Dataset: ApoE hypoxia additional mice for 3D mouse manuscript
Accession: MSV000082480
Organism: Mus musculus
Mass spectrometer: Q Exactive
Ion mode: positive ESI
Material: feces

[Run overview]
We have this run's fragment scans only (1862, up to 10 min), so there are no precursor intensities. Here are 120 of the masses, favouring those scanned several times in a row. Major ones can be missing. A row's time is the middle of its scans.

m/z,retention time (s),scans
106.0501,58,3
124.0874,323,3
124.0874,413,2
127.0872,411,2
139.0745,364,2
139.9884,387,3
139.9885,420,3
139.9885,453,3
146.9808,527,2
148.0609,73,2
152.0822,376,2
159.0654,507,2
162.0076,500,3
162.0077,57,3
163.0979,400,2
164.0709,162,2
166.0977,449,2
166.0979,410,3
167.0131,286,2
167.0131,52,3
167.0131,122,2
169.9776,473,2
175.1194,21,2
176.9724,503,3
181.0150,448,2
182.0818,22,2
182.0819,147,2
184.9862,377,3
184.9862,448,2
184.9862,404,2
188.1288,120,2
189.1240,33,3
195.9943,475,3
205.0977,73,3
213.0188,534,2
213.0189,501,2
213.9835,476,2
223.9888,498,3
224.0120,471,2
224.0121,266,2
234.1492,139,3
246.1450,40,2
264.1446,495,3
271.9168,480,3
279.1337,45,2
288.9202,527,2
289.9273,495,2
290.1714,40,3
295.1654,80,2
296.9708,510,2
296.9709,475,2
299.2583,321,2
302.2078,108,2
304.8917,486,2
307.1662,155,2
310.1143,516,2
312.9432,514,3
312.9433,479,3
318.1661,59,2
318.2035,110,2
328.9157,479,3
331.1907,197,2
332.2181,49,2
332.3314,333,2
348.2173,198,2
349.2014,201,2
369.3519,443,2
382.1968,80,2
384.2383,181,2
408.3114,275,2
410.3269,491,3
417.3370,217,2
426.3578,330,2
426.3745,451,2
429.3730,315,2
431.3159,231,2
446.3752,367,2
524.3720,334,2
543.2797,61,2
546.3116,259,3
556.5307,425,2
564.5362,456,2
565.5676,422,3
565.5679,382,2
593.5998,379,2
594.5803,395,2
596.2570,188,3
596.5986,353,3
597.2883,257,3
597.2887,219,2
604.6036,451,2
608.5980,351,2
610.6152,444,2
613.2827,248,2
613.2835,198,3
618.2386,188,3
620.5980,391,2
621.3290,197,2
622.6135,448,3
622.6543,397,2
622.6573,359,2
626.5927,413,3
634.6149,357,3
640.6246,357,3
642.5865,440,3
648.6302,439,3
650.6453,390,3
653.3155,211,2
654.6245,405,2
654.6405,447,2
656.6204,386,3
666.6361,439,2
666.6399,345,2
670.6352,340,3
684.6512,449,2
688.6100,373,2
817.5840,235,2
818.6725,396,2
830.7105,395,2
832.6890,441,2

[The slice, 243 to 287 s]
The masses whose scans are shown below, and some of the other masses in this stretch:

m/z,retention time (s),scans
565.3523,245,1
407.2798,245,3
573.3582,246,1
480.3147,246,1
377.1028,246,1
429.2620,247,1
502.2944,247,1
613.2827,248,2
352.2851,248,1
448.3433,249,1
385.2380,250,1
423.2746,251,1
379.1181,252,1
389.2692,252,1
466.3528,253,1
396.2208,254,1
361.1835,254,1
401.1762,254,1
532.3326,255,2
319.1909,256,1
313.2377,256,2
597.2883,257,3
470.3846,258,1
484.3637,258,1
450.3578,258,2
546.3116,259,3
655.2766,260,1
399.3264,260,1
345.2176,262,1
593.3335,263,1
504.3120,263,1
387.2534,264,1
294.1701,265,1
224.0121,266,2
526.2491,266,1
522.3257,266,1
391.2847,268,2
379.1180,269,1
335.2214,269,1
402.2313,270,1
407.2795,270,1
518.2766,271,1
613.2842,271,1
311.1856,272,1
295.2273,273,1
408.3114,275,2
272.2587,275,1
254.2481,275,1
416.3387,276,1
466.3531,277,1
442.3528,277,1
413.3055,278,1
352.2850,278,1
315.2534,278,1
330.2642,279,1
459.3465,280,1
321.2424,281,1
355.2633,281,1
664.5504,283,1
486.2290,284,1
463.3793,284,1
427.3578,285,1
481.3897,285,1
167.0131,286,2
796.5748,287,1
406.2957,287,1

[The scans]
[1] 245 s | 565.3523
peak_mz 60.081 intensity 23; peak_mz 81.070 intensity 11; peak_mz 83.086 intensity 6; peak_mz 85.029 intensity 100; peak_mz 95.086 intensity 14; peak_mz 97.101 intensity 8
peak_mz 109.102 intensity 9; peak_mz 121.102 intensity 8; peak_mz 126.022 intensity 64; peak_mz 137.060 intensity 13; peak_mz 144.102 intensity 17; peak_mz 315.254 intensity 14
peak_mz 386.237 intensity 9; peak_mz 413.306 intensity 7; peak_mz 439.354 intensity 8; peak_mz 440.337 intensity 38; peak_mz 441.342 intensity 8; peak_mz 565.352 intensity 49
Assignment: Likely formula C27H52N2O8S ([M+H]+, ion C27H53N2O8S+). Likely class: Fatty Acyls.
Chance of each structure for C27H52N2O8S [M+H]+:
C[N+](C)(C)CC(CC(=O)[O-])OC(=O)CCCCCCCCCCCCCCCCC(=O)NCCS(=O)(=O)O (in silico) 22%
other 78%
Peak assignments:
565.352 C27H53N2O8S+ precursor
440.337 C25H46NO5+
439.354 C25H47N2O4+
386.237 C20H36NO4S+
315.254 C18H35O4+
144.102 C7H14NO2+
137.060 C8H9O2+
126.022 C2H8NO3S+
121.102 C9H13+
109.102 C8H13+
97.101 C7H13+
95.086 C7H11+
85.029 C4H5O2+
83.086 C6H11+
81.070 C6H9+
60.081 C3H10N+

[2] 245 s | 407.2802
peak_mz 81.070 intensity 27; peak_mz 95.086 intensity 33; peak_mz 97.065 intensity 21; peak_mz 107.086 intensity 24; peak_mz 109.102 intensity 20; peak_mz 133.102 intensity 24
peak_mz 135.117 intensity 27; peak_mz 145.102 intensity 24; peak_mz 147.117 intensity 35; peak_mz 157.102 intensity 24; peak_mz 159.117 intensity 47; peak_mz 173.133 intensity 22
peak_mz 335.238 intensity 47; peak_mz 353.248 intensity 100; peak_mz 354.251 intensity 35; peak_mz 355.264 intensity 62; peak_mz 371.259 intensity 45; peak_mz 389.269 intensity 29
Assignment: C24H38O5, [M+H]+: CC(CCC(=O)O)C1CCC2C3C(=O)C(O)C4CC(O)CCC4(C)C3CCC12C or an isomer (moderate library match).
Peak assignments:
389.269 C24H37O4+ loss of H2O
371.259 C24H35O3+ loss of 2 H2O
353.248 C24H33O2+ loss of 3 H2O
335.238 C24H31O+
173.133 C13H17+
159.117 C12H15+
157.102 C12H13+
147.117 C11H15+
145.102 C11H13+
135.117 C10H15+
133.102 C10H13+
109.102 C8H13+
107.086 C8H11+
95.086 C7H11+
81.070 C6H9+

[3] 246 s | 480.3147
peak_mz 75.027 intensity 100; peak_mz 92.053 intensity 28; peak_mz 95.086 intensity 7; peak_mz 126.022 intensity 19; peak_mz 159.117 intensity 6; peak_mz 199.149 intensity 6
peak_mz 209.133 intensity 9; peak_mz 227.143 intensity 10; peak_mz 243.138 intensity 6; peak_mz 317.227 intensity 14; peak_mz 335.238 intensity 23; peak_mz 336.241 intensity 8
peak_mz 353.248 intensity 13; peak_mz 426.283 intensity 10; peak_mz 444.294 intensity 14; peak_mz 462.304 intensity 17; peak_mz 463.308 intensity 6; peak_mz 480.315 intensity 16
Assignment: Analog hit: a known compound | CSCCNC1CCC2(C)C(C1)CC(O)C1C2CC(O)C2(C)C(C(C)CCC(=O)O)CCC12 | [M+H]+ | delta -2.0157 | -H2. (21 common, 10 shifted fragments) Ion C27H46NO4S+, neutral C27H45NO4S. The link is tentative.
Peak assignments:
480.315 C27H46NO4S+ precursor
462.304 C27H44NO3S+ loss of H2O
444.294 C27H42NO2S+ loss of 2 H2O
353.248 C24H33O2+
335.238 C24H31O+
317.227 C24H29+
243.138 C16H19O2+
227.143 C16H19O+
209.133 C16H17+
199.149 C15H19+
159.117 C12H15+
95.086 C7H11+
92.053 C3H10NS+
75.027 C3H7S+

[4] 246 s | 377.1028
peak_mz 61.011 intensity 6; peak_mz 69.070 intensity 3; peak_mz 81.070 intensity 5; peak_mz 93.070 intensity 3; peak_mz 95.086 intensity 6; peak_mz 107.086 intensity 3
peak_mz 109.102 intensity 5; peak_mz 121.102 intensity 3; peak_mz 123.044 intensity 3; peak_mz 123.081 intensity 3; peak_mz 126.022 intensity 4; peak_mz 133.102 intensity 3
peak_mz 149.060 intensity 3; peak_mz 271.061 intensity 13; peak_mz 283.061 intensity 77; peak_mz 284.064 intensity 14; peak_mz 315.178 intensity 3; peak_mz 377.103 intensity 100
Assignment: Best ion formula, uncertain: C22H17O6+.
Peak assignments:
377.103 C22H17O6+ precursor
283.061 C16H11O5+ loss of C6H6O
271.061 C15H11O5+
93.070 C7H9+
81.070 C6H9+

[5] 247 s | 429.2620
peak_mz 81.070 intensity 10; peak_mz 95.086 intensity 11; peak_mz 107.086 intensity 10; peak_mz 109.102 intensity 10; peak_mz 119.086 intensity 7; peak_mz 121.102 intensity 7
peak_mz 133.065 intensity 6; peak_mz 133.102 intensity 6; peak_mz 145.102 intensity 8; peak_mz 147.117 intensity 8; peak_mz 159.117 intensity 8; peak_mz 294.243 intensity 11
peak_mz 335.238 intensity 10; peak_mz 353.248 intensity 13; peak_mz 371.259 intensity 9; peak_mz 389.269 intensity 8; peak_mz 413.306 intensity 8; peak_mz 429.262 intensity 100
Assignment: Elutes with scan 2, and together they fit one molecule, C24H38O5, as [M+H]+ there and [M+Na]+ here. The ion is then C24H38NaO5+.
Chance of each structure for C24H38O5 [M+Na]+:
3alpha,6beta,7beta-Trihydroxy-5beta-chol-22-en-24-oic Acid, CC(C=CC(=O)O)C1CCC2C3C(O)C(O)C4CC(O)CCC4(C)C3CCC12C 9%
7-Ketodeoxycholic acid, CC(CCC(=O)O)C1CCC2C3C(=O)CC4CC(O)CCC4(C)C3CC(O)C12C 9%
other 82%
Peak assignments:
429.262 C24H38NaO5+ precursor
389.269 C24H37O4+ loss of HNaO
371.259 C24H35O3+
353.248 C24H33O2+
335.238 C24H31O+
159.117 C12H15+
147.117 C11H15+
145.102 C11H13+
133.102 C10H13+
133.065 C9H9O+
121.102 C9H13+
119.086 C9H11+
109.102 C8H13+
107.086 C8H11+
95.086 C7H11+
81.070 C6H9+

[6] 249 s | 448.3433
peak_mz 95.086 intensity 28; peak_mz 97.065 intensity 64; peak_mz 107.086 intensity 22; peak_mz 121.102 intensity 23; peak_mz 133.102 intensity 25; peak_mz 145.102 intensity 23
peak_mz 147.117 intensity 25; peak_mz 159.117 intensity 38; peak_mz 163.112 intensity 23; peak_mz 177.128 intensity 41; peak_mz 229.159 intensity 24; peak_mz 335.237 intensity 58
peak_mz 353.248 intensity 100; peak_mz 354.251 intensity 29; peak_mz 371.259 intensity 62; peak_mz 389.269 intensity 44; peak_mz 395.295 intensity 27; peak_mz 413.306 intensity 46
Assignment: Best ion formula, uncertain: C27H46NO4+.
Peak assignments:
413.306 C27H41O3+ loss of H2O + NH3
395.295 C27H39O2+ loss of 2 H2O + NH3
389.269 C24H37O4+ loss of C3H9N
371.259 C24H35O3+
353.248 C24H33O2+
335.237 C24H31O+
229.159 C16H21O+
177.128 C12H17O+
163.112 C11H15O+
159.117 C12H15+
147.117 C11H15+
145.102 C11H13+
133.102 C10H13+
121.102 C9H13+
107.086 C8H11+
97.065 C6H9O+
95.086 C7H11+

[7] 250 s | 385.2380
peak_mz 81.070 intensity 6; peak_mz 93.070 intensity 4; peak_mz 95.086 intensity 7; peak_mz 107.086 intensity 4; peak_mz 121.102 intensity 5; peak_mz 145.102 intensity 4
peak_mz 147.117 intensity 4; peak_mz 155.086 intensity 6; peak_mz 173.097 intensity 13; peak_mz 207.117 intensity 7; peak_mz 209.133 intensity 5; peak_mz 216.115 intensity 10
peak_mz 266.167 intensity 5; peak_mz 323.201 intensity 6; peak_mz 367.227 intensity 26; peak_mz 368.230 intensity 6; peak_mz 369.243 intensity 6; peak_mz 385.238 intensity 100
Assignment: The ion is C24H33O4+.
Peak assignments:
385.238 C24H33O4+ precursor
367.227 C24H31O3+ loss of H2O
323.201 C22H27O2+ loss of C2H6O2
266.167 C19H22O+•
216.115 C14H16O2+•
209.133 C16H17+
207.117 C16H15+
173.097 C12H13O+
155.086 C12H11+
147.117 C11H15+
145.102 C11H13+
121.102 C9H13+
107.086 C8H11+
95.086 C7H11+
93.070 C7H9+
81.070 C6H9+

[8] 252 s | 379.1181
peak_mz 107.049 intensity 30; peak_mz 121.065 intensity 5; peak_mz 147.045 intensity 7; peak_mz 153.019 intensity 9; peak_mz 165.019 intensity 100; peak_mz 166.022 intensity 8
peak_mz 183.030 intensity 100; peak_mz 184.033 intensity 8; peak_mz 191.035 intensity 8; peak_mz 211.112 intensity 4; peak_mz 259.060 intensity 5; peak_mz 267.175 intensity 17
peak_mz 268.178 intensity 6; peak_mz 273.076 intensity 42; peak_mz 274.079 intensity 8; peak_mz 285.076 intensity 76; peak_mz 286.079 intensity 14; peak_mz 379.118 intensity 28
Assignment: Likely formula C22H18O6 ([M+H]+, ion C22H19O6+).
Chance of each structure for C22H18O6 [M+H]+:
Phelligrin A, O=C1CC(c2ccc(O)cc2)Oc2cc(O)c(Cc3ccccc3O)c(O)c21 13%
O=C1CC(c2ccc(O)cc2)Oc2c(Cc3ccccc3O)c(O)cc(O)c21 (in silico) 4%
other 83%
Peak assignments:
379.118 C22H19O6+ precursor
285.076 C16H13O5+ loss of C6H6O
273.076 C15H13O5+
259.060 C14H11O5+
211.112 C15H15O+
191.035 C10H7O4+
183.030 C8H7O5+
165.019 C8H5O4+
153.019 C7H5O4+
147.045 C9H7O2+
121.065 C8H9O+
107.049 C7H7O+

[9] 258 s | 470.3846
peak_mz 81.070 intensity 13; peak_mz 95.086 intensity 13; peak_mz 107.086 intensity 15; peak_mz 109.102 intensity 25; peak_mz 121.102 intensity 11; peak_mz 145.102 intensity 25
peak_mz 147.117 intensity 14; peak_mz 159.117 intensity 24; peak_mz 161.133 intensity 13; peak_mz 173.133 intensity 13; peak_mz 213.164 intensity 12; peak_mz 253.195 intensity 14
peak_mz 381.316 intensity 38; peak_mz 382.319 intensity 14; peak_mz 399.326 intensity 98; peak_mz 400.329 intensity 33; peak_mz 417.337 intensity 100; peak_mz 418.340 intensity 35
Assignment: Likely formula C27H48O5 ([M+NH4]+, ion C27H52NO5+). Likely class: Steroids and steroid derivatives.
Chance of each structure for C27H48O5 [M+NH4]+:
5beta-Bufol, CC(CCCC(C)(O)CO)C1CCC2C3C(O)CC4CC(O)CCC4(C)C3CC(O)C12C 14%
5b-Cholestane-3a,7a,12a,24,25-pentol, CC(CCC(O)C(C)(C)O)C1CCC2C3C(O)CC4CC(O)CCC4(C)C3CC(O)C12C 8%
5b-Cholestane-3a,7a,12a,23R,25-pentol, CC(CC(O)CC(C)(C)O)C1CCC2C3C(O)CC4CC(O)CCC4(C)C3CC(O)C12C 5%
5beta-cholestane-3alpha,7alpha,12alpha,24,26-pentol, CC(CO)C(O)CCC(C)C1CCC2C3C(O)CC4CC(O)CCC4(C)C3CC(O)C12C 4%
other 69%
Peak assignments:
417.337 C27H45O3+ loss of 2 H2O + NH3
399.326 C27H43O2+
381.316 C27H41O+
253.195 C19H25+
213.164 C16H21+
173.133 C13H17+
161.133 C12H17+
159.117 C12H15+
147.117 C11H15+
145.102 C11H13+
121.102 C9H13+
109.102 C8H13+
107.086 C8H11+
95.086 C7H11+
81.070 C6H9+

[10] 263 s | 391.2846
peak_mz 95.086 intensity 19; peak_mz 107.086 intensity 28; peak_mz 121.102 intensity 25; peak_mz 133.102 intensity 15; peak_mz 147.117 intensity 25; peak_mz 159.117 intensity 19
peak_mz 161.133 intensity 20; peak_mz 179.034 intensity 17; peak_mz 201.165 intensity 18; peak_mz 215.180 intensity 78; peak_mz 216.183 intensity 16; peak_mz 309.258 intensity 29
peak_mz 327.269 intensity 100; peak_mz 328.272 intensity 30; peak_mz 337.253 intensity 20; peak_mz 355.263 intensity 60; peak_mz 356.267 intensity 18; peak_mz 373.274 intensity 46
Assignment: C24H38O4, seen as [M+H]+. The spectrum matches 12-Ketolithocholic acid, CC12C(=O)CC3C(CCC4CC(O)CCC43C)C1CCC2C(C)CCC(=O)O (MSI level 2).
Peak assignments:
373.274 C24H37O3+ loss of H2O
355.263 C24H35O2+ loss of 2 H2O
337.253 C24H33O+ loss of 3 H2O
327.269 C23H35O+ loss of CH2O2 + H2O
309.258 C23H33+
215.180 C16H23+
201.165 C15H21+
161.133 C12H17+
159.117 C12H15+
147.117 C11H15+
133.102 C10H13+
121.102 C9H13+
107.086 C8H11+
95.086 C7H11+

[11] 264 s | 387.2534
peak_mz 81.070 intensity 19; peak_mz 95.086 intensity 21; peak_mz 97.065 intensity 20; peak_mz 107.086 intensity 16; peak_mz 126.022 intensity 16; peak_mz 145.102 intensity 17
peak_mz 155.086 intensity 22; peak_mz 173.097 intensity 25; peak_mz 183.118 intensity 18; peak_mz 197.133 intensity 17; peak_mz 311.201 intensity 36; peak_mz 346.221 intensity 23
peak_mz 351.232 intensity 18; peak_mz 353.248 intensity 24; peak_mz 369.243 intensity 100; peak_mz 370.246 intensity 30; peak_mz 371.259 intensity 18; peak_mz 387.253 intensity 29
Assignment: The ion is C24H35O4+. Likely class: Steroids and steroid derivatives.
Peak assignments:
387.253 C24H35O4+ precursor
369.243 C24H33O3+ loss of H2O
351.232 C24H31O2+ loss of 2 H2O
311.201 C21H27O2+ loss of C3H8O2
197.133 C15H17+
183.118 C14H15+
173.097 C12H13O+
155.086 C12H11+
145.102 C11H13+
107.086 C8H11+
97.065 C6H9O+
95.086 C7H11+
81.070 C6H9+

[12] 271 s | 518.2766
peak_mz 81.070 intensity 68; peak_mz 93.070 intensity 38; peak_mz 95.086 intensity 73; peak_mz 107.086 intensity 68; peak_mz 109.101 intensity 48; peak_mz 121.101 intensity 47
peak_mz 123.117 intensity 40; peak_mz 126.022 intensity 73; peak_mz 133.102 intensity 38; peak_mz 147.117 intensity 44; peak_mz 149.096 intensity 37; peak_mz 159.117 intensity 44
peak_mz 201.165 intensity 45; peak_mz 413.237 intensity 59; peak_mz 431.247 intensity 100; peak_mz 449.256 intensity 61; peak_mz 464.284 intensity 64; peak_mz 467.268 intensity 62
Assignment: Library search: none. Formula: undetermined. Low-mass fragments fit 159.117 C12H15+, 149.096 C10H13O+, 147.117 C11H15+, 133.102 C10H13+, 123.117 C9H15+, 121.101 C9H13+, 109.101 C8H13+, 107.086 C8H11+, 95.086 C7H11+, 93.070 C7H9+, 81.070 C6H9+.

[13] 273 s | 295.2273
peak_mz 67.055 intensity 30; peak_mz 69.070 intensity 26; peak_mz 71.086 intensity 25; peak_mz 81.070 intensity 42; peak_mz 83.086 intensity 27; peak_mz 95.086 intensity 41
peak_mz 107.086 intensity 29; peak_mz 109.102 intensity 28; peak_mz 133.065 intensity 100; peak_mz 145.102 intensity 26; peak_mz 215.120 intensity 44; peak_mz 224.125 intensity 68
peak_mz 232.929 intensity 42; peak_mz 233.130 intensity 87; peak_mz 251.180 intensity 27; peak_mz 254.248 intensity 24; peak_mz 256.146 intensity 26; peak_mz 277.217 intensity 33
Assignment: The ion is C18H31O3+.
Peak assignments:
277.217 C18H29O2+ loss of H2O
145.102 C11H13+
133.065 C9H9O+
109.102 C8H13+
107.086 C8H11+
95.086 C7H11+
83.086 C6H11+
81.070 C6H9+
71.086 C5H11+
69.070 C5H9+
67.055 C5H7+

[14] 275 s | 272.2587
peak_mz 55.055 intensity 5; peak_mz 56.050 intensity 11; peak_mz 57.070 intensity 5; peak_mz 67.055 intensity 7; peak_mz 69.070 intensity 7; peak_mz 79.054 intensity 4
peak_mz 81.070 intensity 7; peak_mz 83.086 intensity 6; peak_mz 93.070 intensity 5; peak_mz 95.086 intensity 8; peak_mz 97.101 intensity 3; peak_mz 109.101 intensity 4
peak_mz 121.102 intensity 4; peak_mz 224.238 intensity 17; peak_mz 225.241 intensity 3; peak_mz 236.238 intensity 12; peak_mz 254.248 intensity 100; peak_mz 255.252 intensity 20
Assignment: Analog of SPB 17:1;O2; mass difference -14.0157, -CH2. (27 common, 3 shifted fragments) Likely C16H33NO2, observed as [M+H]+. Most simply one CH2 fewer (demethylated form or lower homolog), position undetermined. Treat the relationship as a lead only.
Peak assignments:
254.248 C16H32NO+ loss of H2O
236.238 C16H30N+ loss of 2 H2O
224.238 C15H30N+ loss of CH4O2
121.102 C9H13+
109.101 C8H13+
97.101 C7H13+
95.086 C7H11+
93.070 C7H9+
83.086 C6H11+
81.070 C6H9+
79.054 C6H7+
69.070 C5H9+
67.055 C5H7+
57.070 C4H9+
56.050 C3H6N+
55.055 C4H7+

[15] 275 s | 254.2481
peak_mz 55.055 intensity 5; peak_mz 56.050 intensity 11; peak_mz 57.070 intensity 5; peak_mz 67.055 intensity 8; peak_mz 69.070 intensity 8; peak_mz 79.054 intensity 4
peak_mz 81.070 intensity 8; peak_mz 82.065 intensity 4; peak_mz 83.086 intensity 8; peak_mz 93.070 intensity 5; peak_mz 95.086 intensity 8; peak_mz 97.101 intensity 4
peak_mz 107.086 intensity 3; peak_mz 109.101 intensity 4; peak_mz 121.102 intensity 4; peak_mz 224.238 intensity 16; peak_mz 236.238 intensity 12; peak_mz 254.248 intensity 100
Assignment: Elutes with scan 14, and together they fit one molecule, C16H33NO2, as [M+H]+ there and [M+H-H2O]+ here. That would make the ion C16H32NO+.
Peak assignments:
254.248 C16H32NO+ precursor
236.238 C16H30N+ loss of H2O
224.238 C15H30N+ loss of CH2O
121.102 C9H13+
109.101 C8H13+
107.086 C8H11+
97.101 C7H13+
95.086 C7H11+
93.070 C7H9+
83.086 C6H11+
82.065 C5H8N+
81.070 C6H9+
79.054 C6H7+
69.070 C5H9+
67.055 C5H7+
57.070 C4H9+
56.050 C3H6N+
55.055 C4H7+

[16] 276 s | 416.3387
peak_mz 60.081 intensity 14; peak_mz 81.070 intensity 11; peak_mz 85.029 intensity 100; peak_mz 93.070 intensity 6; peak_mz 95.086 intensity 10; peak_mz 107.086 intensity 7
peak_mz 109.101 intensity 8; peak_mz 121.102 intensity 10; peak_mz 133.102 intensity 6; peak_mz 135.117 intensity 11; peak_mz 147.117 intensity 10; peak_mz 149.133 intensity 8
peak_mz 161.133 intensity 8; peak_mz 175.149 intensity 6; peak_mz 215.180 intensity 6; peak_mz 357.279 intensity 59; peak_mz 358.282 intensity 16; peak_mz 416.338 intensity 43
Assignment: acylcarnitine; CAR 16:0;O; C23H45NO5; [M+H]+.
Peak assignments:
416.338 C23H46NO5+ precursor
215.180 C16H23+
175.149 C13H19+
161.133 C12H17+
149.133 C11H17+
147.117 C11H15+
135.117 C10H15+
133.102 C10H13+
121.102 C9H13+
109.101 C8H13+
107.086 C8H11+
95.086 C7H11+
93.070 C7H9+
85.029 C4H5O2+
81.070 C6H9+
60.081 C3H10N+

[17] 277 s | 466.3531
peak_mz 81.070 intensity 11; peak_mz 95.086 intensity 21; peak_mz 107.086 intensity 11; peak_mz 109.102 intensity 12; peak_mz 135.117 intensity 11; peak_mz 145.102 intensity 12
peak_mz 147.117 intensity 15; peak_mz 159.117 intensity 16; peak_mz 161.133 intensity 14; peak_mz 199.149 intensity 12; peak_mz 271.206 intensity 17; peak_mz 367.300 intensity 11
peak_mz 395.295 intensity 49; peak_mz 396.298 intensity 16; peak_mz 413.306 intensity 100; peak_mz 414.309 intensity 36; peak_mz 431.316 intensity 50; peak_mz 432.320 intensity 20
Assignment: Likely formula C27H44O5 ([M+NH4]+, ion C27H48NO5+). Likely class: Steroids and steroid derivatives.
Chance of each structure for C27H44O5 [M+NH4]+:
CC(=CCCC(C)C1CCC2C3C(O)CC4CC(O)CCC4(C)C3CC(O)C12C)C(=O)O 12%
CC(CCC(O)C(C)C(=O)O)C1CCC2C3C(O)C=C4CC(O)CCC4(C)C3CCC12C 7%
other 81%
Peak assignments:
431.316 C27H43O4+ loss of H2O + NH3
413.306 C27H41O3+ loss of 2 H2O + NH3
395.295 C27H39O2+
367.300 C26H39O+
199.149 C15H19+
161.133 C12H17+
159.117 C12H15+
147.117 C11H15+
145.102 C11H13+
135.117 C10H15+
109.102 C8H13+
107.086 C8H11+
95.086 C7H11+
81.070 C6H9+

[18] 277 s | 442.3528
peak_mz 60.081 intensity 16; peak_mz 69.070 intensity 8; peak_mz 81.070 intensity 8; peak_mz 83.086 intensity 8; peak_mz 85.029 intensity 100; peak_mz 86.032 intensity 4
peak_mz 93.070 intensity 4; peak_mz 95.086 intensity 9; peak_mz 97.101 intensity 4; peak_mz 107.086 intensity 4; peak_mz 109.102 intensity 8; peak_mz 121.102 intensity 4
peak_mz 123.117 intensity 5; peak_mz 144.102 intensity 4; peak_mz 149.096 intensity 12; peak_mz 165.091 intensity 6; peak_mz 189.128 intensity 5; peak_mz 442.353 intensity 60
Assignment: Level 3: CAR 18:1;O | C25H47NO5 | [M+H]+.
Peak assignments:
442.353 C25H48NO5+ precursor
189.128 C13H17O+
165.091 C10H13O2+
149.096 C10H13O+
144.102 C7H14NO2+
123.117 C9H15+
109.102 C8H13+
107.086 C8H11+
97.101 C7H13+
95.086 C7H11+
85.029 C4H5O2+
83.086 C6H11+
81.070 C6H9+
69.070 C5H9+
60.081 C3H10N+

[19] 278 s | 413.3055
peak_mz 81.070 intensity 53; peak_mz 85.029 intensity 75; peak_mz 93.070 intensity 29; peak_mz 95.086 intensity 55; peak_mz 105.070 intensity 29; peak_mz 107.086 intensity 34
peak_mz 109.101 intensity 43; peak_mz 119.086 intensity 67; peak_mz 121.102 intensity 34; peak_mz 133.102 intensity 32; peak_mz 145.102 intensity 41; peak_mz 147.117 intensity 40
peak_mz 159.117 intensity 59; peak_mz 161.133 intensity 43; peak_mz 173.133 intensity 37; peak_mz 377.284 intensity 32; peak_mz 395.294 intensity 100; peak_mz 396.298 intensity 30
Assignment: Comes out with scan 17, and together they fit one molecule, C27H44O5, as [M+NH4]+ there and [M+H-2H2O]+ here. That would make the ion C27H41O3+.
Peak assignments:
395.294 C27H39O2+ loss of H2O
377.284 C27H37O+ loss of 2 H2O
173.133 C13H17+
161.133 C12H17+
159.117 C12H15+
147.117 C11H15+
145.102 C11H13+
133.102 C10H13+
121.102 C9H13+
119.086 C9H11+
109.101 C8H13+
107.086 C8H11+
105.070 C8H9+
95.086 C7H11+
93.070 C7H9+
85.029 C4H5O2+
81.070 C6H9+

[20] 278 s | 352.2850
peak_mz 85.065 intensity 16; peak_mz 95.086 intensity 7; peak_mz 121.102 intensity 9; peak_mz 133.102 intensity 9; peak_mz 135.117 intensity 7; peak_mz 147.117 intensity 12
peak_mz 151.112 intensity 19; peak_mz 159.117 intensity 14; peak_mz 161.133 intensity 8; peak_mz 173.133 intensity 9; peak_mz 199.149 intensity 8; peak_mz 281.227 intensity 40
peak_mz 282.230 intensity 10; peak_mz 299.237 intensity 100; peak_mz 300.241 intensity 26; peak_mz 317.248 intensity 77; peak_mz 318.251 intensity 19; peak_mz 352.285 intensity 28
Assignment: Likely formula C21H34O3 ([M+NH4]+, ion C21H38NO3+). Likely class: Steroids and steroid derivatives.
Chance of each structure for C21H34O3 [M+NH4]+:
5alpha-pregnan-3alpha,11beta-diol-20-one, CC(=O)C1CCC2C3CCC4CC(O)CCC4(C)C3C(O)CC12C 14%
CC(=O)C1CCC2C3CC(O)C4CC(O)CCC4(C)C3CCC12C 10%
3alpha,12alpha-Dihydroxy-5beta-pregnan-20-one, CC(=O)C1CCC2C3CCC4CC(O)CCC4(C)C3CC(O)C12C 4%
CC(=O)C1(O)CCC2C3CCC4CC(O)CCC4(C)C3CCC21C 4%
other 68%
Peak assignments:
352.285 C21H38NO3+ precursor
317.248 C21H33O2+ loss of H2O + NH3
299.237 C21H31O+ loss of 2 H2O + NH3
281.227 C21H29+
173.133 C13H17+
161.133 C12H17+
159.117 C12H15+
151.112 C10H15O+
147.117 C11H15+
135.117 C10H15+
133.102 C10H13+
121.102 C9H13+
95.086 C7H11+
85.065 C5H9O+

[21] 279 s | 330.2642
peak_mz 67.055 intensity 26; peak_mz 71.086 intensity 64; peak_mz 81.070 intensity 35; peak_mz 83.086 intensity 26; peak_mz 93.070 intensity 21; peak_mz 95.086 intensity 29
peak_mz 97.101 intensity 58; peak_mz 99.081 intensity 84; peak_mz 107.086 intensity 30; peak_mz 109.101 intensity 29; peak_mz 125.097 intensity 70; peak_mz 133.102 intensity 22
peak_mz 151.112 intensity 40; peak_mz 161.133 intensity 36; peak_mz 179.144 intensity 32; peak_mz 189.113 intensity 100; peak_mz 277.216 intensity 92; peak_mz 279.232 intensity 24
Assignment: The ion is C18H36NO4+.
Peak assignments:
277.216 C18H29O2+ loss of 2 H2O + NH3
189.113 C9H17O4+
179.144 C12H19O+
161.133 C12H17+
151.112 C10H15O+
133.102 C10H13+
125.097 C8H13O+
109.101 C8H13+
107.086 C8H11+
99.081 C6H11O+
97.101 C7H13+
95.086 C7H11+
93.070 C7H9+
83.086 C6H11+
81.070 C6H9+
71.086 C5H11+
67.055 C5H7+

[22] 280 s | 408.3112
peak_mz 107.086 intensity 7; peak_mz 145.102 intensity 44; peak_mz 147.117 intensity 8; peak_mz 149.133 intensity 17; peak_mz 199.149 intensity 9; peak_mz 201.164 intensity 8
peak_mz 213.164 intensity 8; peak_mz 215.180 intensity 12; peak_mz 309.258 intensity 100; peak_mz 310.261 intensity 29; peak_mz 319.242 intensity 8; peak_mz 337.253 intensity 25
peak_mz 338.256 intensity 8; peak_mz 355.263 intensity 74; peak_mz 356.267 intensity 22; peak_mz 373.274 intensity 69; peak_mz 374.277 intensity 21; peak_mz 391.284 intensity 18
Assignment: Tentative: 12-Ketolithocholic acid (C24H38O4, [M+NH4]+), CC(CCC(=O)O)C1CCC2C3CCC4CC(O)CCC4(C)C3CC(=O)C12C, or a close isomer.
Peak assignments:
391.284 C24H39O4+ loss of NH3
373.274 C24H37O3+ loss of H2O + NH3
355.263 C24H35O2+ loss of 2 H2O + NH3
337.253 C24H33O+
309.258 C23H33+
215.180 C16H23+
213.164 C16H21+
201.164 C15H21+
199.149 C15H19+
149.133 C11H17+
147.117 C11H15+
145.102 C11H13+
107.086 C8H11+

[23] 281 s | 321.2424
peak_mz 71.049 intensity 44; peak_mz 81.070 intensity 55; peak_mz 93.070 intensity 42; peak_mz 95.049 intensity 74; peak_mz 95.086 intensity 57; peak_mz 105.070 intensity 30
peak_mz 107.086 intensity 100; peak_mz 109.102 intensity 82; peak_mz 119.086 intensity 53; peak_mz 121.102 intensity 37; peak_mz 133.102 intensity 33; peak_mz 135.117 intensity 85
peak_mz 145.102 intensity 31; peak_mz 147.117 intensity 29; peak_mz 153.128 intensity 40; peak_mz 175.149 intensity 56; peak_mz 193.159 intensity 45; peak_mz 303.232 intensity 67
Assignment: Likely formula C20H32O3 ([M+H]+, ion C20H33O3+).
Peak assignments:
303.232 C20H31O2+ loss of H2O
193.159 C13H21O+
175.149 C13H19+
153.128 C10H17O+
147.117 C11H15+
145.102 C11H13+
135.117 C10H15+
133.102 C10H13+
121.102 C9H13+
119.086 C9H11+
109.102 C8H13+
107.086 C8H11+
105.070 C8H9+
95.086 C7H11+
95.049 C6H7O+
93.070 C7H9+
81.070 C6H9+
71.049 C4H7O+

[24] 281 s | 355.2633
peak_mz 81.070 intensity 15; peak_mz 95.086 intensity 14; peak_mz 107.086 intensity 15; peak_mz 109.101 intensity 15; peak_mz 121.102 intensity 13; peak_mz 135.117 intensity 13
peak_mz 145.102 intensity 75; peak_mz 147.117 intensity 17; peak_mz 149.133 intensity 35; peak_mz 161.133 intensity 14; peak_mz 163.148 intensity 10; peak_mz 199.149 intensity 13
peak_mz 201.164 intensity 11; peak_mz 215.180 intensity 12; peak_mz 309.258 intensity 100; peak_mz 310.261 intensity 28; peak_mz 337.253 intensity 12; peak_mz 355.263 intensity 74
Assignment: The ion is C24H35O2+. Possibly formed in the source.
Peak assignments:
355.263 C24H35O2+ precursor
337.253 C24H33O+ loss of H2O
309.258 C23H33+ loss of CH2O2
215.180 C16H23+
201.164 C15H21+
199.149 C15H19+
163.148 C12H19+
161.133 C12H17+
149.133 C11H17+
147.117 C11H15+
145.102 C11H13+
135.117 C10H15+
121.102 C9H13+
109.101 C8H13+
107.086 C8H11+
95.086 C7H11+
81.070 C6H9+

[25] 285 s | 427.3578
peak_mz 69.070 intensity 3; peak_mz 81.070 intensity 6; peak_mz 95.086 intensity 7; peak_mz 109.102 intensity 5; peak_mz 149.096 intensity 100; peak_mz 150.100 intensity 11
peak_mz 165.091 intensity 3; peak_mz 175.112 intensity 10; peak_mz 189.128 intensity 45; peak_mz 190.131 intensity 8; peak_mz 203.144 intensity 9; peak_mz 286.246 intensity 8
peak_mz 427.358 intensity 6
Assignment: The ion is C29H47O2+.
Peak assignments:
427.358 C29H47O2+ precursor
203.144 C14H19O+
189.128 C13H17O+
175.112 C12H15O+
149.096 C10H13O+
109.102 C8H13+
95.086 C7H11+
81.070 C6H9+

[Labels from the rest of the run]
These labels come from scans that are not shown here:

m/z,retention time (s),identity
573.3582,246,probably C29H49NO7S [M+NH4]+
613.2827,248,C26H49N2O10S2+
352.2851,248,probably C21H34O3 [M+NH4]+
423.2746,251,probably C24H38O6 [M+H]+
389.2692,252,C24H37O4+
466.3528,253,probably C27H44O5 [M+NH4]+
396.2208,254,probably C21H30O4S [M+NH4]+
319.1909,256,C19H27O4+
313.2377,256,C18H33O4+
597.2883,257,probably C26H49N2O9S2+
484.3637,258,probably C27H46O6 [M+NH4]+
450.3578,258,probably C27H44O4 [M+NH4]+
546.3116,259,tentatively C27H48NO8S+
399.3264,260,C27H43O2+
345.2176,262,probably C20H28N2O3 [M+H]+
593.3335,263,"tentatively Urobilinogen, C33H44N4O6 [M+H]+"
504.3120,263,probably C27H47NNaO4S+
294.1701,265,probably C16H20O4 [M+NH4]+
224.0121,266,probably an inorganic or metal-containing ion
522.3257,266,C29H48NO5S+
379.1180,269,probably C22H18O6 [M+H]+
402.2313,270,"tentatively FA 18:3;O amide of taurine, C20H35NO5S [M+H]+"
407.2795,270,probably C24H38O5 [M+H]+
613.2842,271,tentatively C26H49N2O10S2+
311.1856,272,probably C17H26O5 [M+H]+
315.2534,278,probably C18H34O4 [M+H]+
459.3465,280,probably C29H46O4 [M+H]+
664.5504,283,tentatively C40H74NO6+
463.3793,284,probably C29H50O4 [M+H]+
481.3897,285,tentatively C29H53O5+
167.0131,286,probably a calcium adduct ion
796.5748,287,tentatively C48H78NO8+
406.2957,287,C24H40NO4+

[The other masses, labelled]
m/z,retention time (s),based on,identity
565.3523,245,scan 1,probably C27H52N2O8S [M+H]+
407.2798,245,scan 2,"tentatively CC(CCC(=O)O)C1CCC2C3C(=O)C(O)C4CC(O)CCC4(C)C3CCC12C or an isomer, C24H38O5 [M+H]+"
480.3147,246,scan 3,probably C27H45NO4S [M+H]+
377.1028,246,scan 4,tentatively C22H17O6+
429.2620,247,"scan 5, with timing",probably [M+Na]+ of the molecule that gives 407.2798 (C24H38O5)
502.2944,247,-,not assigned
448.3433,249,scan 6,tentatively C27H46NO4+
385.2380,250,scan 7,C24H33O4+
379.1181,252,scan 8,probably C22H18O6 [M+H]+
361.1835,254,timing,probably [M+H-H2O]+ of the molecule that gives 396.2208 (C21H30O4S)
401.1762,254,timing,probably [M+Na]+ of the molecule that gives 396.2208 (C21H30O4S)
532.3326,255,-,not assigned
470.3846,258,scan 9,probably C27H48O5 [M+NH4]+
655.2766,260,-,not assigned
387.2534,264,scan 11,C24H35O4+
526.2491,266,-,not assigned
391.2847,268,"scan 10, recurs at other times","putatively 12-Ketolithocholic acid, C24H38O4 [M+H]+ (perhaps background, or a peak's tail)"
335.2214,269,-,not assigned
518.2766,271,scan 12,not assigned
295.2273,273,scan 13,C18H31O3+
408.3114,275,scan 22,"tentatively 12-Ketolithocholic acid or an isomer, C24H38O4 [M+NH4]+"
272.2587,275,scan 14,probably C16H33NO2 [M+H]+
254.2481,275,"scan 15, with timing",probably [M+H-H2O]+ of the molecule that gives 272.2587 (C16H33NO2)
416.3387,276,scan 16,"CAR 16:0;O, C23H45NO5 [M+H]+"
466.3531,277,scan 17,probably C27H44O5 [M+NH4]+
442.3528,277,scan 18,"CAR 18:1;O, C25H47NO5 [M+H]+"
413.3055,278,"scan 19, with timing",probably [M+H-2H2O]+ of the molecule that gives 466.3531 (C27H44O5)
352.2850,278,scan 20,probably C21H34O3 [M+NH4]+
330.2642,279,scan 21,C18H36NO4+
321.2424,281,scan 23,probably C20H32O3 [M+H]+
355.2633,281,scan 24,C24H35O2+
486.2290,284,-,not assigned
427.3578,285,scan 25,C29H47O2+

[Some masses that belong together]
- At 245 s, 2 masses probably come from one molecule, tentatively CC(CCC(=O)O)C1CCC2C3C(=O)C(O)C4CC(O)CCC4(C)C3CCC12C or an isomer (C24H38O5): 407.2798 [M+H]+ and 429.2620 [M+Na]+.
- At 254 s, 3 masses probably come from one molecule, C21H30O4S: 396.2208 [M+NH4]+, 401.1762 [M+Na]+ and 361.1835 [M+H-H2O]+.
- At 275 s, 2 masses probably come from one molecule, C16H33NO2: 272.2587 [M+H]+ and 254.2481 [M+H-H2O]+.
- At 277 s, 2 masses probably come from one molecule, C27H44O5: 466.3531 [M+NH4]+ and 413.3055 [M+H-2H2O]+.